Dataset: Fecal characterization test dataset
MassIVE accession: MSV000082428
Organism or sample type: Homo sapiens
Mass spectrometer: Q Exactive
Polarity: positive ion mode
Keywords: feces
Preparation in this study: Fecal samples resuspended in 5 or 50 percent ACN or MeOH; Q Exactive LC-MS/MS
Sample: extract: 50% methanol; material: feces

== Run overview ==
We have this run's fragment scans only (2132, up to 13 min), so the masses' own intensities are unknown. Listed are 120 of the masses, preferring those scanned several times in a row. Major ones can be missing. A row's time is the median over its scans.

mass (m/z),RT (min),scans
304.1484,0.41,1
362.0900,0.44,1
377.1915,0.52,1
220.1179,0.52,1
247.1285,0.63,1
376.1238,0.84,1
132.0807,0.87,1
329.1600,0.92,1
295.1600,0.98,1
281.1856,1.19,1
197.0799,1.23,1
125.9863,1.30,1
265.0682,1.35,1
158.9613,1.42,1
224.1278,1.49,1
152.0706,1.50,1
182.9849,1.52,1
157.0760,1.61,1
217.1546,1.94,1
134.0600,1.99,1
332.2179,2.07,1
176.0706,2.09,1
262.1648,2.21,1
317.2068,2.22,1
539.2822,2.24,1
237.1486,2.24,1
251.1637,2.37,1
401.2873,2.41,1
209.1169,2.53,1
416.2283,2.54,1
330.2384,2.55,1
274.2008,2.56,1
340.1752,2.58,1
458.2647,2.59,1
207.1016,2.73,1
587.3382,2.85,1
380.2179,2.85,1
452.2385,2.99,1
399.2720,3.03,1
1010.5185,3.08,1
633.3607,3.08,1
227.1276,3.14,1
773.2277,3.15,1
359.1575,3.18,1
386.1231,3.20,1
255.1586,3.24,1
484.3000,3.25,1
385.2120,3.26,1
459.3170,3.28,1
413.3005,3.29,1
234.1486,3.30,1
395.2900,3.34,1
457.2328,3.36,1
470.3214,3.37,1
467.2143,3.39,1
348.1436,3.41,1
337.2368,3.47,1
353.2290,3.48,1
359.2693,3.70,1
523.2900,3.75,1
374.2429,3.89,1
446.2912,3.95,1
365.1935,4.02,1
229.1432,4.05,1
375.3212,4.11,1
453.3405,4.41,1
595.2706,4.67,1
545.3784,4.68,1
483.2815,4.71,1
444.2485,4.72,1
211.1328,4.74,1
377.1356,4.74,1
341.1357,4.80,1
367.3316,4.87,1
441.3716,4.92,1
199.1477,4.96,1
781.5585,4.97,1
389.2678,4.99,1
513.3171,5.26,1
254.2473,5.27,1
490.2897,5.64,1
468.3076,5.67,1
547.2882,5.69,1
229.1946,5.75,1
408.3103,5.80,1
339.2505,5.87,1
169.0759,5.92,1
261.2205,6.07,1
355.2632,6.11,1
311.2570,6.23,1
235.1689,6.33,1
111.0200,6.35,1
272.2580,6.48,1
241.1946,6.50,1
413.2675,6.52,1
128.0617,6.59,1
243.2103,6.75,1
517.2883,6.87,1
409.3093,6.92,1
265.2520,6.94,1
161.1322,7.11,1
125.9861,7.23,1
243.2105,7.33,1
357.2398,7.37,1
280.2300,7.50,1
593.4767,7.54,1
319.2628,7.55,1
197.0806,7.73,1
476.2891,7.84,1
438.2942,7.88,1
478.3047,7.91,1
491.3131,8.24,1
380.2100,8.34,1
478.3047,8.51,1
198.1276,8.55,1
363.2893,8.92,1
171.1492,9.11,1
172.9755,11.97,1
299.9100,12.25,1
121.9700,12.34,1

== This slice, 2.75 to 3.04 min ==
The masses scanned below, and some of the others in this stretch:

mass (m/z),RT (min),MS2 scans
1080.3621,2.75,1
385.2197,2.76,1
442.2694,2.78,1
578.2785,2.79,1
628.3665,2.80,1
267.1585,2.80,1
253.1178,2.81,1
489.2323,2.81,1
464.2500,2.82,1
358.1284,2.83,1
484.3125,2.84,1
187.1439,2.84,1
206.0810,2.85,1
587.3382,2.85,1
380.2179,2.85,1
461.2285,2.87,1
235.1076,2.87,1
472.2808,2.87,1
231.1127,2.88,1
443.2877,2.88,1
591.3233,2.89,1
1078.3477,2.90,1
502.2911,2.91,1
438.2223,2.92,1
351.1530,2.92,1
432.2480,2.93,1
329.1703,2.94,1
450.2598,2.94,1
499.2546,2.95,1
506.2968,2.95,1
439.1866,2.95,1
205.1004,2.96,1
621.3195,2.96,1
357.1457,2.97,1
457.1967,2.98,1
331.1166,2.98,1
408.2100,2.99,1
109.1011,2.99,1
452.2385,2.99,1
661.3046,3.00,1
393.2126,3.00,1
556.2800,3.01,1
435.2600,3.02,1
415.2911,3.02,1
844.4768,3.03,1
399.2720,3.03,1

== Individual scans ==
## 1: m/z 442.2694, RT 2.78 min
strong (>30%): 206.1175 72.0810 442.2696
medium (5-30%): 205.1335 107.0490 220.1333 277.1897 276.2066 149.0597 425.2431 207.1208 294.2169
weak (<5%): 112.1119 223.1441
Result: Likely formula C25H35N3O4 ([M+H]+, ion C25H36N3O4+). Estimated probability 0.97. Class: Phenols.
Chance of each structure for C25H35N3O4 [M+H]+: 0.17 NCCCCN(CCCNC(=O)CCc1ccc(O)cc1)C(=O)CCc1ccc(O)cc1 (in silico); 0.03 O=C(CCc1ccc(O)cc1)NCCCCNCCCNC(=O)CCc1ccc(O)cc1 (in silico); 0.80 not listed
Peak formulas, by exact mass: m/z 72.0810 C4H10N+; m/z 107.0490 C7H7O+; m/z 149.0597 C9H9O2+; m/z 205.1335 C12H17N2O+; m/z 206.1175 C12H16NO2+; m/z 220.1333 C13H18NO2+; m/z 276.2066 C16H26N3O+; m/z 277.1897 C16H25N2O2+; m/z 294.2169 C16H28N3O2+; m/z 425.2431 C25H33N2O4+ (loss of NH3); m/z 442.2696 precursor

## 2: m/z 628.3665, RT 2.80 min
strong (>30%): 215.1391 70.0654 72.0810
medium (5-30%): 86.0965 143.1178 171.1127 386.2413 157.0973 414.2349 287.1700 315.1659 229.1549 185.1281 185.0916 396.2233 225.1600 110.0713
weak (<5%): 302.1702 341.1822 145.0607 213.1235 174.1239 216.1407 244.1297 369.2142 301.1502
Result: The ion is C28H50N7O9+. Another ion of the same compound would help confirm this. Estimated probability 0.91.
Peak formulas, by exact mass: m/z 70.0654 C4H8N+; m/z 72.0810 C4H10N+; m/z 86.0965 C5H12N+; m/z 110.0713 C5H8N3+; m/z 143.1178 C7H15N2O+; m/z 145.0607 C5H9N2O3+; m/z 157.0973 C7H13N2O2+; m/z 171.1127 C8H15N2O2+; m/z 174.1239 C7H16N3O2+; m/z 185.0916 C8H13N2O3+; m/z 185.1281 C9H17N2O2+; m/z 213.1235 C10H17N2O3+; m/z 215.1391 C10H19N2O3+; m/z 225.1600 C12H21N2O2+; m/z 229.1549 C11H21N2O3+; m/z 302.1702 C13H24N3O5+; m/z 341.1822 C15H25N4O5+; m/z 414.2349 C18H32N5O6+

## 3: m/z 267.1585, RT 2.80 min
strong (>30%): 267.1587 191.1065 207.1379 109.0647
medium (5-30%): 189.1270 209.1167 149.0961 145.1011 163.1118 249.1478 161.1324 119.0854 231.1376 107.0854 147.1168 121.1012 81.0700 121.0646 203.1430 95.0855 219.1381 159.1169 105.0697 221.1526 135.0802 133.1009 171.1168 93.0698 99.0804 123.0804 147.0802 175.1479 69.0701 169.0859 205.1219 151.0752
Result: Formula only (level 4): ion C15H23O4+; adduct uncertain.
Peak formulas, by exact mass: m/z 69.0701 C5H9+; m/z 81.0700 C6H9+; m/z 93.0698 C7H9+; m/z 95.0855 C7H11+; m/z 99.0804 C6H11O+; m/z 105.0697 C8H9+; m/z 107.0854 C8H11+; m/z 109.0647 C7H9O+; m/z 119.0854 C9H11+; m/z 121.0646 C8H9O+; m/z 121.1012 C9H13+; m/z 123.0804 C8H11O+; m/z 133.1009 C10H13+; m/z 135.0802 C9H11O+; m/z 145.1011 C11H13+; m/z 147.0802 C10H11O+; m/z 147.1168 C11H15+; m/z 149.0961 C10H13O+; m/z 151.0752 C9H11O2+; m/z 159.1169 C12H15+; m/z 161.1324 C12H17+; m/z 163.1118 C11H15O+; m/z 169.0859 C9H13O3+ (loss of C6H10O); m/z 171.1168 C13H15+; m/z 175.1479 C13H19+ (loss of C2H4O4); m/z 189.1270 C13H17O+ (loss of C2H6O3); m/z 191.1065 C12H15O2+ (loss of C3H8O2); m/z 203.1430 C14H19O+ (loss of CH2O2 + H2O); m/z 205.1219 C13H17O2+ (loss of C2H6O2); m/z 207.1379 C13H19O2+ (loss of C2H4O2); m/z 209.1167 C12H17O3+ (loss of C3H6O); m/z 219.1381 C14H19O2+ (loss of CH4O2); m/z 221.1526 C14H21O2+ (loss of CH2O2); m/z 231.1376 C15H19O2+ (loss of 2 H2O); m/z 249.1478 C15H21O3+ (loss of H2O); m/z 267.1587 precursor

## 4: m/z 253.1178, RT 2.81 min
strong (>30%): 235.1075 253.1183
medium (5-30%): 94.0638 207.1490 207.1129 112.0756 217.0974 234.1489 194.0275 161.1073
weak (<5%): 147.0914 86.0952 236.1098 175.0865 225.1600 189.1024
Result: Likely formula C12H16N2O4 ([M+H]+, ion C12H17N2O4+). Estimated probability 0.73.
Chance of each structure for C12H16N2O4 [M+H]+: 0.44 3-ethyl-2,5-pyrazinedipropanoic acid, CCc1nc(CCC(=O)O)cnc1CCC(=O)O; 0.07 Cc1nc(CCC(=O)O)c(C)nc1CCC(=O)O; 0.04 O=C(O)CCCc1cnc(CCCC(=O)O)cn1 (in silico); 0.45 not listed
Peak formulas, by exact mass: m/z 112.0756 C6H10NO+; m/z 147.0914 C9H11N2+; m/z 161.1073 C10H13N2+ (loss of C2H4O4); m/z 207.1129 C11H15N2O2+ (loss of CH2O2); m/z 217.0974 C12H13N2O2+ (loss of 2 H2O); m/z 235.1075 C12H15N2O3+ (loss of H2O); m/z 253.1183 precursor

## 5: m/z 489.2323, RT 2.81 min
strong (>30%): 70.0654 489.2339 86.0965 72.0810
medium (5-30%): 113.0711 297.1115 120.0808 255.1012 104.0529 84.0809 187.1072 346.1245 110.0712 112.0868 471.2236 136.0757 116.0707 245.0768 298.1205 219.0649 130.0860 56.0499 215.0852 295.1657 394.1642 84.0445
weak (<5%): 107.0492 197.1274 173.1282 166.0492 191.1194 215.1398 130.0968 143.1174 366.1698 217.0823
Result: Neutral losses: H2O to 471.2236. Low-mass fragments fit 136.0757 C8H10NO+, 130.0860 C6H12NO2+, 120.0808 C8H10N+, 116.0707 C5H10NO2+, 113.0711 C5H9N2O+, 112.0868 C5H10N3+, 110.0712 C5H8N3+, 86.0965 C5H12N+, 84.0809 C5H10N+, 84.0445 C4H6NO+, 72.0810 C4H10N+, 70.0654 C4H8N+, 56.0499 C3H6N+. Commonly read as 120.0808 (phenylalanine immonium), 86.0965 (leucine or isoleucine immonium), 84.0809 (lysine or pipecolate immonium), though other structures fit. Ranked ion formulas (unconfirmed): C24H33N4O7+, score 0.08.

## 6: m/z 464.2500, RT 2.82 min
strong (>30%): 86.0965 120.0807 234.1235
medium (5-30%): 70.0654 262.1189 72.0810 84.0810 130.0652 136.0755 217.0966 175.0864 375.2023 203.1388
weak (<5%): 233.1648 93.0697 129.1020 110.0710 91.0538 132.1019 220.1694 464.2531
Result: Appears at about the same time as scan 1, and together they fit one molecule, C25H35N3O4, as [M+H]+ there and [M+Na]+ here. Going by this scan only: Likely formula C22H33N5O6 ([M+H]+, ion C22H34N5O6+). Estimated probability 0.96. Class: Polypeptides.
Chance of each structure for C22H33N5O6 [M+H]+: 0.12 CC(C)CC(NC(=O)C(Cc1ccccc1)NC(=O)C(N)CC(N)=O)C(=O)NC(C)C(=O)O (in silico); 0.06 CCC(C)C(NC(=O)C(Cc1ccccc1)NC(=O)C(N)CC(N)=O)C(=O)NC(C)C(=O)O (in silico); 0.82 not listed
Peak formulas, by exact mass: m/z 70.0654 C4H8N+; m/z 72.0810 C4H10N+; m/z 84.0810 C5H10N+; m/z 86.0965 C5H12N+; m/z 93.0697 C7H9+; m/z 110.0710 C5H8N3+; m/z 120.0807 C8H10N+; m/z 129.1020 C6H13N2O+; m/z 130.0652 C9H8N+; m/z 136.0755 C8H10NO+; m/z 175.0864 C10H11N2O+; m/z 203.1388 C9H19N2O3+; m/z 217.0966 C12H13N2O2+; m/z 233.1648 C14H21N2O+; m/z 234.1235 C12H16N3O2+; m/z 262.1189 C13H16N3O3+; m/z 375.2023 C19H27N4O4+ (loss of C3H7NO2); m/z 464.2531 precursor

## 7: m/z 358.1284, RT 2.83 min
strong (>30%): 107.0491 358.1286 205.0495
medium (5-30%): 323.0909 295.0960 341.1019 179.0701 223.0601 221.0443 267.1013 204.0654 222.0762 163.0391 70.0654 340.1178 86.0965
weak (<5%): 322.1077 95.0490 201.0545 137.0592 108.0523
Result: Best ion formula, uncertain: C19H20NO6+. Estimated probability 0.86.
Peak formulas, by exact mass: m/z 70.0654 C4H8N+; m/z 86.0965 C5H12N+; m/z 107.0491 C7H7O+; m/z 163.0391 C9H7O3+; m/z 179.0701 C10H11O3+; m/z 204.0654 C11H10NO3+; m/z 205.0495 C11H9O4+; m/z 221.0443 C11H9O5+; m/z 222.0762 C11H12NO4+; m/z 223.0601 C11H11O5+; m/z 267.1013 C17H15O3+ (loss of C2H5NO3); m/z 295.0960 C18H15O4+ (loss of CH5NO2); m/z 322.1077 C19H16NO4+ (loss of 2 H2O); m/z 323.0909 C19H15O5+ (loss of H2O + NH3); m/z 340.1178 C19H18NO5+ (loss of H2O); m/z 341.1019 C19H17O6+ (loss of NH3); m/z 358.1286 precursor

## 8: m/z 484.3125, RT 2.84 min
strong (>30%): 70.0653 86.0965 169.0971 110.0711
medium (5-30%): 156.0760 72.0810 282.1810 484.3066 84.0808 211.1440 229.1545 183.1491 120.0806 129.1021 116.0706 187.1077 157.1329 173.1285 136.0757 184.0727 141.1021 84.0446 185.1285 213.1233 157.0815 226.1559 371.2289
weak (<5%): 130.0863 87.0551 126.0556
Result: Likely formula C23H41N5O6 ([M+H]+, ion C23H42N5O6+). Estimated probability 0.91. Class: Polypeptides.
Chance of each structure for C23H41N5O6 [M+H]+: 0.12 CCC(C)C(NC(=O)C(C)NC(=O)C1CCCN1)C(=O)NC(C(=O)NC(C)C(=O)O)C(C)CC (in silico); 0.03 CC(C)CC(N)C(=O)N1CCCC1C(=O)NC(C)C(=O)NC(CC(C)C)C(=O)NC(C)C(=O)O (in silico); 0.85 not listed
Peak formulas, by exact mass: m/z 70.0653 C4H8N+; m/z 72.0810 C4H10N+; m/z 84.0446 C4H6NO+; m/z 84.0808 C5H10N+; m/z 86.0965 C5H12N+; m/z 87.0551 C3H7N2O+; m/z 110.0711 C5H8N3+; m/z 116.0706 C5H10NO2+; m/z 120.0806 C8H10N+; m/z 126.0556 C6H8NO2+; m/z 129.1021 C6H13N2O+; m/z 130.0863 C6H12NO2+; m/z 136.0757 C8H10NO+; m/z 141.1021 C7H13N2O+; m/z 156.0760 C6H10N3O2+; m/z 157.1329 C8H17N2O+; m/z 169.0971 C8H13N2O2+; m/z 173.1285 C8H17N2O2+; m/z 183.1491 C10H19N2O+; m/z 185.1285 C9H17N2O2+; m/z 187.1077 C8H15N2O3+; m/z 211.1440 C11H19N2O2+; m/z 213.1233 C10H17N2O3+; m/z 229.1545 C11H21N2O3+; m/z 282.1810 C14H24N3O3+; m/z 371.2289 C17H31N4O5+

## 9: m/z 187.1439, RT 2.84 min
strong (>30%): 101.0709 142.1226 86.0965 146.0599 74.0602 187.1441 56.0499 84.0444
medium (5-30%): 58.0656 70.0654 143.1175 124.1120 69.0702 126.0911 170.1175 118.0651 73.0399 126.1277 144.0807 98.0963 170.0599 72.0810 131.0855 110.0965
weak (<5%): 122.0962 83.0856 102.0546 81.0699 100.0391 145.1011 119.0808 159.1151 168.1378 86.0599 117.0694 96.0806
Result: The ion is C9H19N2O2+. Estimated probability 0.99.
Peak formulas, by exact mass: m/z 56.0499 C3H6N+; m/z 58.0656 C3H8N+; m/z 69.0702 C5H9+; m/z 70.0654 C4H8N+; m/z 72.0810 C4H10N+; m/z 73.0399 C2H5N2O+; m/z 74.0602 C3H8NO+; m/z 83.0856 C6H11+; m/z 84.0444 C4H6NO+; m/z 86.0965 C5H12N+; m/z 98.0963 C6H12N+ (loss of C3H7NO2); m/z 101.0709 C4H9N2O+ (loss of C5H10O); m/z 102.0546 C4H8NO2+ (loss of C5H11N); m/z 110.0965 C7H12N+ (loss of C2H7NO2); m/z 122.0962 C8H12N+; m/z 124.1120 C8H14N+ (loss of CH5NO2); m/z 126.0911 C7H12NO+ (loss of C2H7NO); m/z 126.1277 C8H16N+ (loss of CH3NO2); m/z 142.1226 C8H16NO+ (loss of CH3NO); m/z 143.1175 C7H15N2O+ (loss of C2H4O); m/z 170.1175 C9H16NO2+ (loss of NH3); m/z 187.1441 precursor

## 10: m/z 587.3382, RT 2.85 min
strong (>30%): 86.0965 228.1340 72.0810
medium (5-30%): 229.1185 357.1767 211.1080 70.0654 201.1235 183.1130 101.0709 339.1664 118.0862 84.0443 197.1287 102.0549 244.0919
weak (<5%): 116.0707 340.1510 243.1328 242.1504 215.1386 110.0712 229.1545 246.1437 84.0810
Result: Likely formula C26H46N6O9 ([M+H]+, ion C26H47N6O9+). Estimated probability 0.97.
Peak formulas, by exact mass: m/z 70.0654 C4H8N+; m/z 72.0810 C4H10N+; m/z 84.0443 C4H6NO+; m/z 86.0965 C5H12N+; m/z 101.0709 C4H9N2O+; m/z 102.0549 C4H8NO2+; m/z 116.0707 C5H10NO2+; m/z 118.0862 C5H12NO2+; m/z 183.1130 C9H15N2O2+; m/z 197.1287 C10H17N2O2+; m/z 201.1235 C9H17N2O3+; m/z 211.1080 C10H15N2O3+; m/z 228.1340 C10H18N3O3+; m/z 244.0919 C9H14N3O5+; m/z 339.1664 C15H23N4O5+; m/z 340.1510 C15H22N3O6+; m/z 357.1767 C15H25N4O6+

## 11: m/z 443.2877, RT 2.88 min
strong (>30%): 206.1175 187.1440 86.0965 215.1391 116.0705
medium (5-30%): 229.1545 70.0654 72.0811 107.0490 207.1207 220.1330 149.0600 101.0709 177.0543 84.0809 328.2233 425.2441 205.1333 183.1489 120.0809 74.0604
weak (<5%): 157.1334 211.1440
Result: Likely formula C21H38N4O6 ([M+H]+, ion C21H39N4O6+). Estimated probability 0.80.
Peak formulas, by exact mass: m/z 70.0654 C4H8N+; m/z 72.0811 C4H10N+; m/z 74.0604 C3H8NO+; m/z 84.0809 C5H10N+; m/z 86.0965 C5H12N+; m/z 101.0709 C4H9N2O+; m/z 107.0490 C7H7O+; m/z 116.0705 C5H10NO2+; m/z 120.0809 C8H10N+; m/z 149.0600 C9H9O2+; m/z 157.1334 C8H17N2O+; m/z 177.0543 C10H9O3+; m/z 183.1489 C10H19N2O+; m/z 187.1440 C9H19N2O2+; m/z 205.1333 C12H17N2O+; m/z 206.1175 C12H16NO2+; m/z 211.1440 C11H19N2O2+; m/z 215.1391 C10H19N2O3+; m/z 220.1330 C13H18NO2+; m/z 229.1545 C11H21N2O3+; m/z 328.2233 C16H30N3O4+

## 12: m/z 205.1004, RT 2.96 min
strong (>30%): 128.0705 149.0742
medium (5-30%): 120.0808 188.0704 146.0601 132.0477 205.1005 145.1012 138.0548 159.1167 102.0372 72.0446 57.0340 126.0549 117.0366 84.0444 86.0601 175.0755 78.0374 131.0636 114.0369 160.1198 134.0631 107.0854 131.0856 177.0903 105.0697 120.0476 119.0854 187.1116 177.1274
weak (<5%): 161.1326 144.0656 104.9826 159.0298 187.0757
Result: Likely formula C8H16N2O2S ([M+H]+, ion C8H17N2O2S+). Estimated probability 0.73. Class: Carboxylic acids and derivatives.
Chance of each structure for C8H16N2O2S [M+H]+: 0.15 CCC(=O)NCCC(=O)NCCS (in silico); 0.85 not listed
Peak formulas, by exact mass: m/z 57.0340 C3H5O+; m/z 72.0446 C3H6NO+; m/z 78.0374 C2H8NS+; m/z 84.0444 C4H6NO+; m/z 86.0601 C4H8NO+; m/z 102.0372 C4H8NS+; m/z 105.0697 C8H9+; m/z 107.0854 C8H11+; m/z 114.0369 C5H8NS+ (loss of C3H9NO2); m/z 117.0366 C5H9OS+ (loss of C3H8N2O); m/z 120.0476 C4H10NOS+ (loss of C4H7NO); m/z 120.0808 C8H10N+; m/z 126.0549 C6H8NO2+; m/z 128.0705 C6H10NO2+ (loss of C2H7NS); m/z 131.0636 C5H11N2S+ (loss of C3H6O2); m/z 132.0477 C5H10NOS+ (loss of C3H7NO); m/z 134.0631 C5H12NOS+ (loss of C3H5NO); m/z 149.0742 C5H13N2OS+ (loss of C3H4O); m/z 205.1005 precursor

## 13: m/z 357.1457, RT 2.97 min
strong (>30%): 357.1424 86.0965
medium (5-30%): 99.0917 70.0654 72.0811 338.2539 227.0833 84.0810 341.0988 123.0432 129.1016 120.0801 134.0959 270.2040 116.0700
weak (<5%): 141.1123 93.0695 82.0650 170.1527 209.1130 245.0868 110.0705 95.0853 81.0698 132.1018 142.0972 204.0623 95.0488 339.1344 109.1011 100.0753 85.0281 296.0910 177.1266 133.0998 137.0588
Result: Low-mass fragments fit 142.0972 C6H12N3O+, 134.0959 C9H12N+, 132.1018 C6H14NO2+, 120.0801 C8H10N+, 116.0700 C5H10NO2+, 109.1011 C8H13+, 99.0917 C5H11N2+, 95.0853 C7H11+, 93.0695 C7H9+, 86.0965 C5H12N+, 85.0281 C4H5O2+, 84.0810 C5H10N+, 82.0650 C5H8N+, 81.0698 C6H9+, 72.0811 C4H10N+, 70.0654 C4H8N+. Commonly read as 120.0801 (phenylalanine immonium), 86.0965 (leucine or isoleucine immonium), 84.0810 (lysine or pipecolate immonium), though other structures fit.

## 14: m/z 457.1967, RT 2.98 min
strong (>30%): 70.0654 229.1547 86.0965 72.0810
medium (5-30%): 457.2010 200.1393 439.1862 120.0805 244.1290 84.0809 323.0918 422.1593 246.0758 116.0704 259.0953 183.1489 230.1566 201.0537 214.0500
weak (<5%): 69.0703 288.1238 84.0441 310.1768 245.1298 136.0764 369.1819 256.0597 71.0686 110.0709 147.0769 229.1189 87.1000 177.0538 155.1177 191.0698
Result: Best ion formula, uncertain: C24H29N2O7+. Another ion of the same compound would help confirm this. Estimated probability 0.77.
Peak formulas, by exact mass: m/z 69.0703 C5H9+; m/z 70.0654 C4H8N+; m/z 72.0810 C4H10N+; m/z 84.0441 C4H6NO+; m/z 84.0809 C5H10N+; m/z 86.0965 C5H12N+; m/z 116.0704 C5H10NO2+; m/z 120.0805 C8H10N+; m/z 183.1489 C10H19N2O+; m/z 201.0537 C12H9O3+; m/z 214.0500 C12H8NO3+; m/z 229.1547 C11H21N2O3+; m/z 246.0758 C13H12NO4+; m/z 259.0953 C15H15O4+; m/z 288.1238 C16H18NO4+; m/z 323.0918 C19H15O5+; m/z 422.1593 C24H24NO6+ (loss of H2O + NH3); m/z 439.1862 C24H27N2O6+ (loss of H2O); m/z 457.2010 precursor

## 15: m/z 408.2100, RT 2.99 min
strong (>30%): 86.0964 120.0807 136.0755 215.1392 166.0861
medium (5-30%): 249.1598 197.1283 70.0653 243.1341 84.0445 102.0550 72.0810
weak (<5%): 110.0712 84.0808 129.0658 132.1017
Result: [M+H]+ of C20H29N3O6; a weak lead is Glu-Ile-Phe, CCC(C)C(NC(=O)C(N)CCC(=O)O)C(=O)NC(Cc1ccccc1)C(=O)O or something close to it. Estimated probability 0.53. Class: Polypeptides.
Chance of each structure for C20H29N3O6 [M+H]+: 0.14 Glu-Ile-Phe, CCC(C)C(NC(=O)C(N)CCC(=O)O)C(=O)NC(Cc1ccccc1)C(=O)O; 0.03 Glu-Leu-Phe, CC(C)CC(NC(=O)C(N)CCC(=O)O)C(=O)NC(Cc1ccccc1)C(=O)O; 0.83 not listed
Peak formulas, by exact mass: m/z 70.0653 C4H8N+; m/z 72.0810 C4H10N+; m/z 84.0445 C4H6NO+; m/z 84.0808 C5H10N+; m/z 86.0964 C5H12N+; m/z 102.0550 C4H8NO2+; m/z 110.0712 C5H8N3+; m/z 120.0807 C8H10N+; m/z 129.0658 C5H9N2O2+; m/z 132.1017 C6H14NO2+; m/z 136.0755 C8H10NO+; m/z 166.0861 C9H12NO2+; m/z 197.1283 C10H17N2O2+; m/z 215.1392 C10H19N2O3+; m/z 243.1341 C11H19N2O4+; m/z 249.1598 C14H21N2O2+

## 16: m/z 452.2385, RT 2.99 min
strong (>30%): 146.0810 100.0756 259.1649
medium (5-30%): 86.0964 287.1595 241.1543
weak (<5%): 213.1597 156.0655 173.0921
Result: Likely formula C22H33N3O7 ([M+H]+, ion C22H34N3O7+). Estimated probability 0.90. Class: Carboxylic acids and derivatives.
Peak formulas, by exact mass: m/z 86.0964 C5H12N+; m/z 100.0756 C5H10NO+; m/z 146.0810 C6H12NO3+; m/z 156.0655 C7H10NO3+; m/z 213.1597 C11H21N2O2+; m/z 241.1543 C12H21N2O3+; m/z 259.1649 C12H23N2O4+; m/z 287.1595 C13H23N2O5+

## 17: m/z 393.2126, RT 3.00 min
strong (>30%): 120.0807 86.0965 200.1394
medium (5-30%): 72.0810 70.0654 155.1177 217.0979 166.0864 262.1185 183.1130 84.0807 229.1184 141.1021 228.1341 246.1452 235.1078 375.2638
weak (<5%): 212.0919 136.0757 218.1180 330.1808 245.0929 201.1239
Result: [M+H]+ of C19H28N4O5; a weak lead is Asn-Ile-Phe, CCC(C)C(NC(=O)C(N)CC(N)=O)C(=O)NC(Cc1ccccc1)C(=O)O or something close to it. Estimated probability 0.52. Class: Polypeptides.
Peak formulas, by exact mass: m/z 70.0654 C4H8N+; m/z 72.0810 C4H10N+; m/z 84.0807 C5H10N+; m/z 86.0965 C5H12N+; m/z 120.0807 C8H10N+; m/z 141.1021 C7H13N2O+; m/z 155.1177 C8H15N2O+; m/z 166.0864 C9H12NO2+; m/z 183.1130 C9H15N2O2+; m/z 200.1394 C9H18N3O2+; m/z 217.0979 C12H13N2O2+; m/z 228.1341 C10H18N3O3+; m/z 229.1184 C10H17N2O4+; m/z 235.1078 C12H15N2O3+; m/z 246.1452 C10H20N3O4+; m/z 262.1185 C13H16N3O3+

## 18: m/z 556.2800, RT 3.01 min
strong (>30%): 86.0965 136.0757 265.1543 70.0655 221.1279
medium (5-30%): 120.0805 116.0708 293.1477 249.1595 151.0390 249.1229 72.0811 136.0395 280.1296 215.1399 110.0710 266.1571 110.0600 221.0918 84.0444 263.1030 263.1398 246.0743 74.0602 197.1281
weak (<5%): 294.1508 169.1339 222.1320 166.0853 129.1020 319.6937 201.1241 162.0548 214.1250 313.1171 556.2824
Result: Low-mass fragments fit 136.0757 C8H10NO+, 120.0805 C8H10N+, 116.0708 C5H10NO2+, 110.0710 C5H8N3+, 110.0600 C6H8NO+, 86.0965 C5H12N+, 84.0444 C4H6NO+, 74.0602 C3H8NO+, 72.0811 C4H10N+, 70.0655 C4H8N+. Commonly read as 136.0757 (tyrosine immonium), 120.0805 (phenylalanine immonium), 86.0965 (leucine or isoleucine immonium), though other structures fit. Ranked ion formulas (unconfirmed): C33H38N3O5+, score 0.23; C21H42N5O12+, score 0.10.

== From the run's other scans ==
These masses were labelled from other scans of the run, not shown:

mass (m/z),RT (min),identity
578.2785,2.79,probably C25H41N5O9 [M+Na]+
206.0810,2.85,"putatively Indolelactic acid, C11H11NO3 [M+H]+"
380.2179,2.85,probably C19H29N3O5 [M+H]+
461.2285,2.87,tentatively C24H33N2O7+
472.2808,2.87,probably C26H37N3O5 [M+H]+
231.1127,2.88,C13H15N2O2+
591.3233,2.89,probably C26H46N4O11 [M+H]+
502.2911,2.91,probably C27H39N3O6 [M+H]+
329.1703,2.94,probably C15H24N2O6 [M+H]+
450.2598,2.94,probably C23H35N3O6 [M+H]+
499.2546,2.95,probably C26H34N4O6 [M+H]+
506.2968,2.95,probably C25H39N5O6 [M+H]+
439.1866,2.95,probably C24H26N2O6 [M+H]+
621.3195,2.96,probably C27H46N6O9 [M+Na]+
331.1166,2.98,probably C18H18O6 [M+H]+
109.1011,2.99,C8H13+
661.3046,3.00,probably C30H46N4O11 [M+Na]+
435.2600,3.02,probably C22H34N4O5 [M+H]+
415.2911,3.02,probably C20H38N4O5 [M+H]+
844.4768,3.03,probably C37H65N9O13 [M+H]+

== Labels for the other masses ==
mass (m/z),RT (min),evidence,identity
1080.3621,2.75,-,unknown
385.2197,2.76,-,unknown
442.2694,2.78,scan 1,probably C25H35N3O4 [M+H]+
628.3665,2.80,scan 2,probably C28H50N7O9+
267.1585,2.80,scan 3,C15H23O4+
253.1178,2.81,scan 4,probably C12H16N2O4 [M+H]+
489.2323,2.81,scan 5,unknown
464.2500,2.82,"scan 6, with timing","probably C22H33N5O6 [M+H]+, though it may just be [M+Na]+ of the molecule that gives 442.2694 (C25H35N3O4)"
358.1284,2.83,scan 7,tentatively C19H20NO6+
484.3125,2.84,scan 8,probably C23H41N5O6 [M+H]+
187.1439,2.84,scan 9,C9H19N2O2+
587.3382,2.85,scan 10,probably C26H46N6O9 [M+H]+
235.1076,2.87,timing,probably [M+H-H2O]+ of the molecule that gives 253.1178 (C12H16N2O4)
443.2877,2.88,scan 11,probably C21H38N4O6 [M+H]+
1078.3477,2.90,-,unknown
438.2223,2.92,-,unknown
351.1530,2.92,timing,probably [M+Na]+ of the molecule that gives 329.1703 (C15H24N2O6)
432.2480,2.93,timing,probably [M+H-H2O]+ of the molecule that gives 450.2598 (C23H35N3O6)
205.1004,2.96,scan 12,probably C8H16N2O2S [M+H]+
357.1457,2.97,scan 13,unknown
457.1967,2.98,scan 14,tentatively C24H29N2O7+
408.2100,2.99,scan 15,"tentatively Glu-Ile-Phe or an isomer, C20H29N3O6 [M+H]+"
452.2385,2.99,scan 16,probably C22H33N3O7 [M+H]+
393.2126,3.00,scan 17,"tentatively Asn-Ile-Phe or an isomer, C19H28N4O5 [M+H]+"
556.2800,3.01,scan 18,unknown
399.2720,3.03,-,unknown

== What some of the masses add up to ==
- At 2.81 min, 2 masses probably come from one molecule, C12H16N2O4: 253.1178 [M+H]+ and 235.1076 [M+H-H2O]+.
- At 2.94 min, 2 masses probably come from one molecule, C15H24N2O6: 329.1703 [M+H]+ and 351.1530 [M+Na]+.
- At 2.94 min, 2 masses probably come from one molecule, C23H35N3O6: 450.2598 [M+H]+ and 432.2480 [M+H-H2O]+.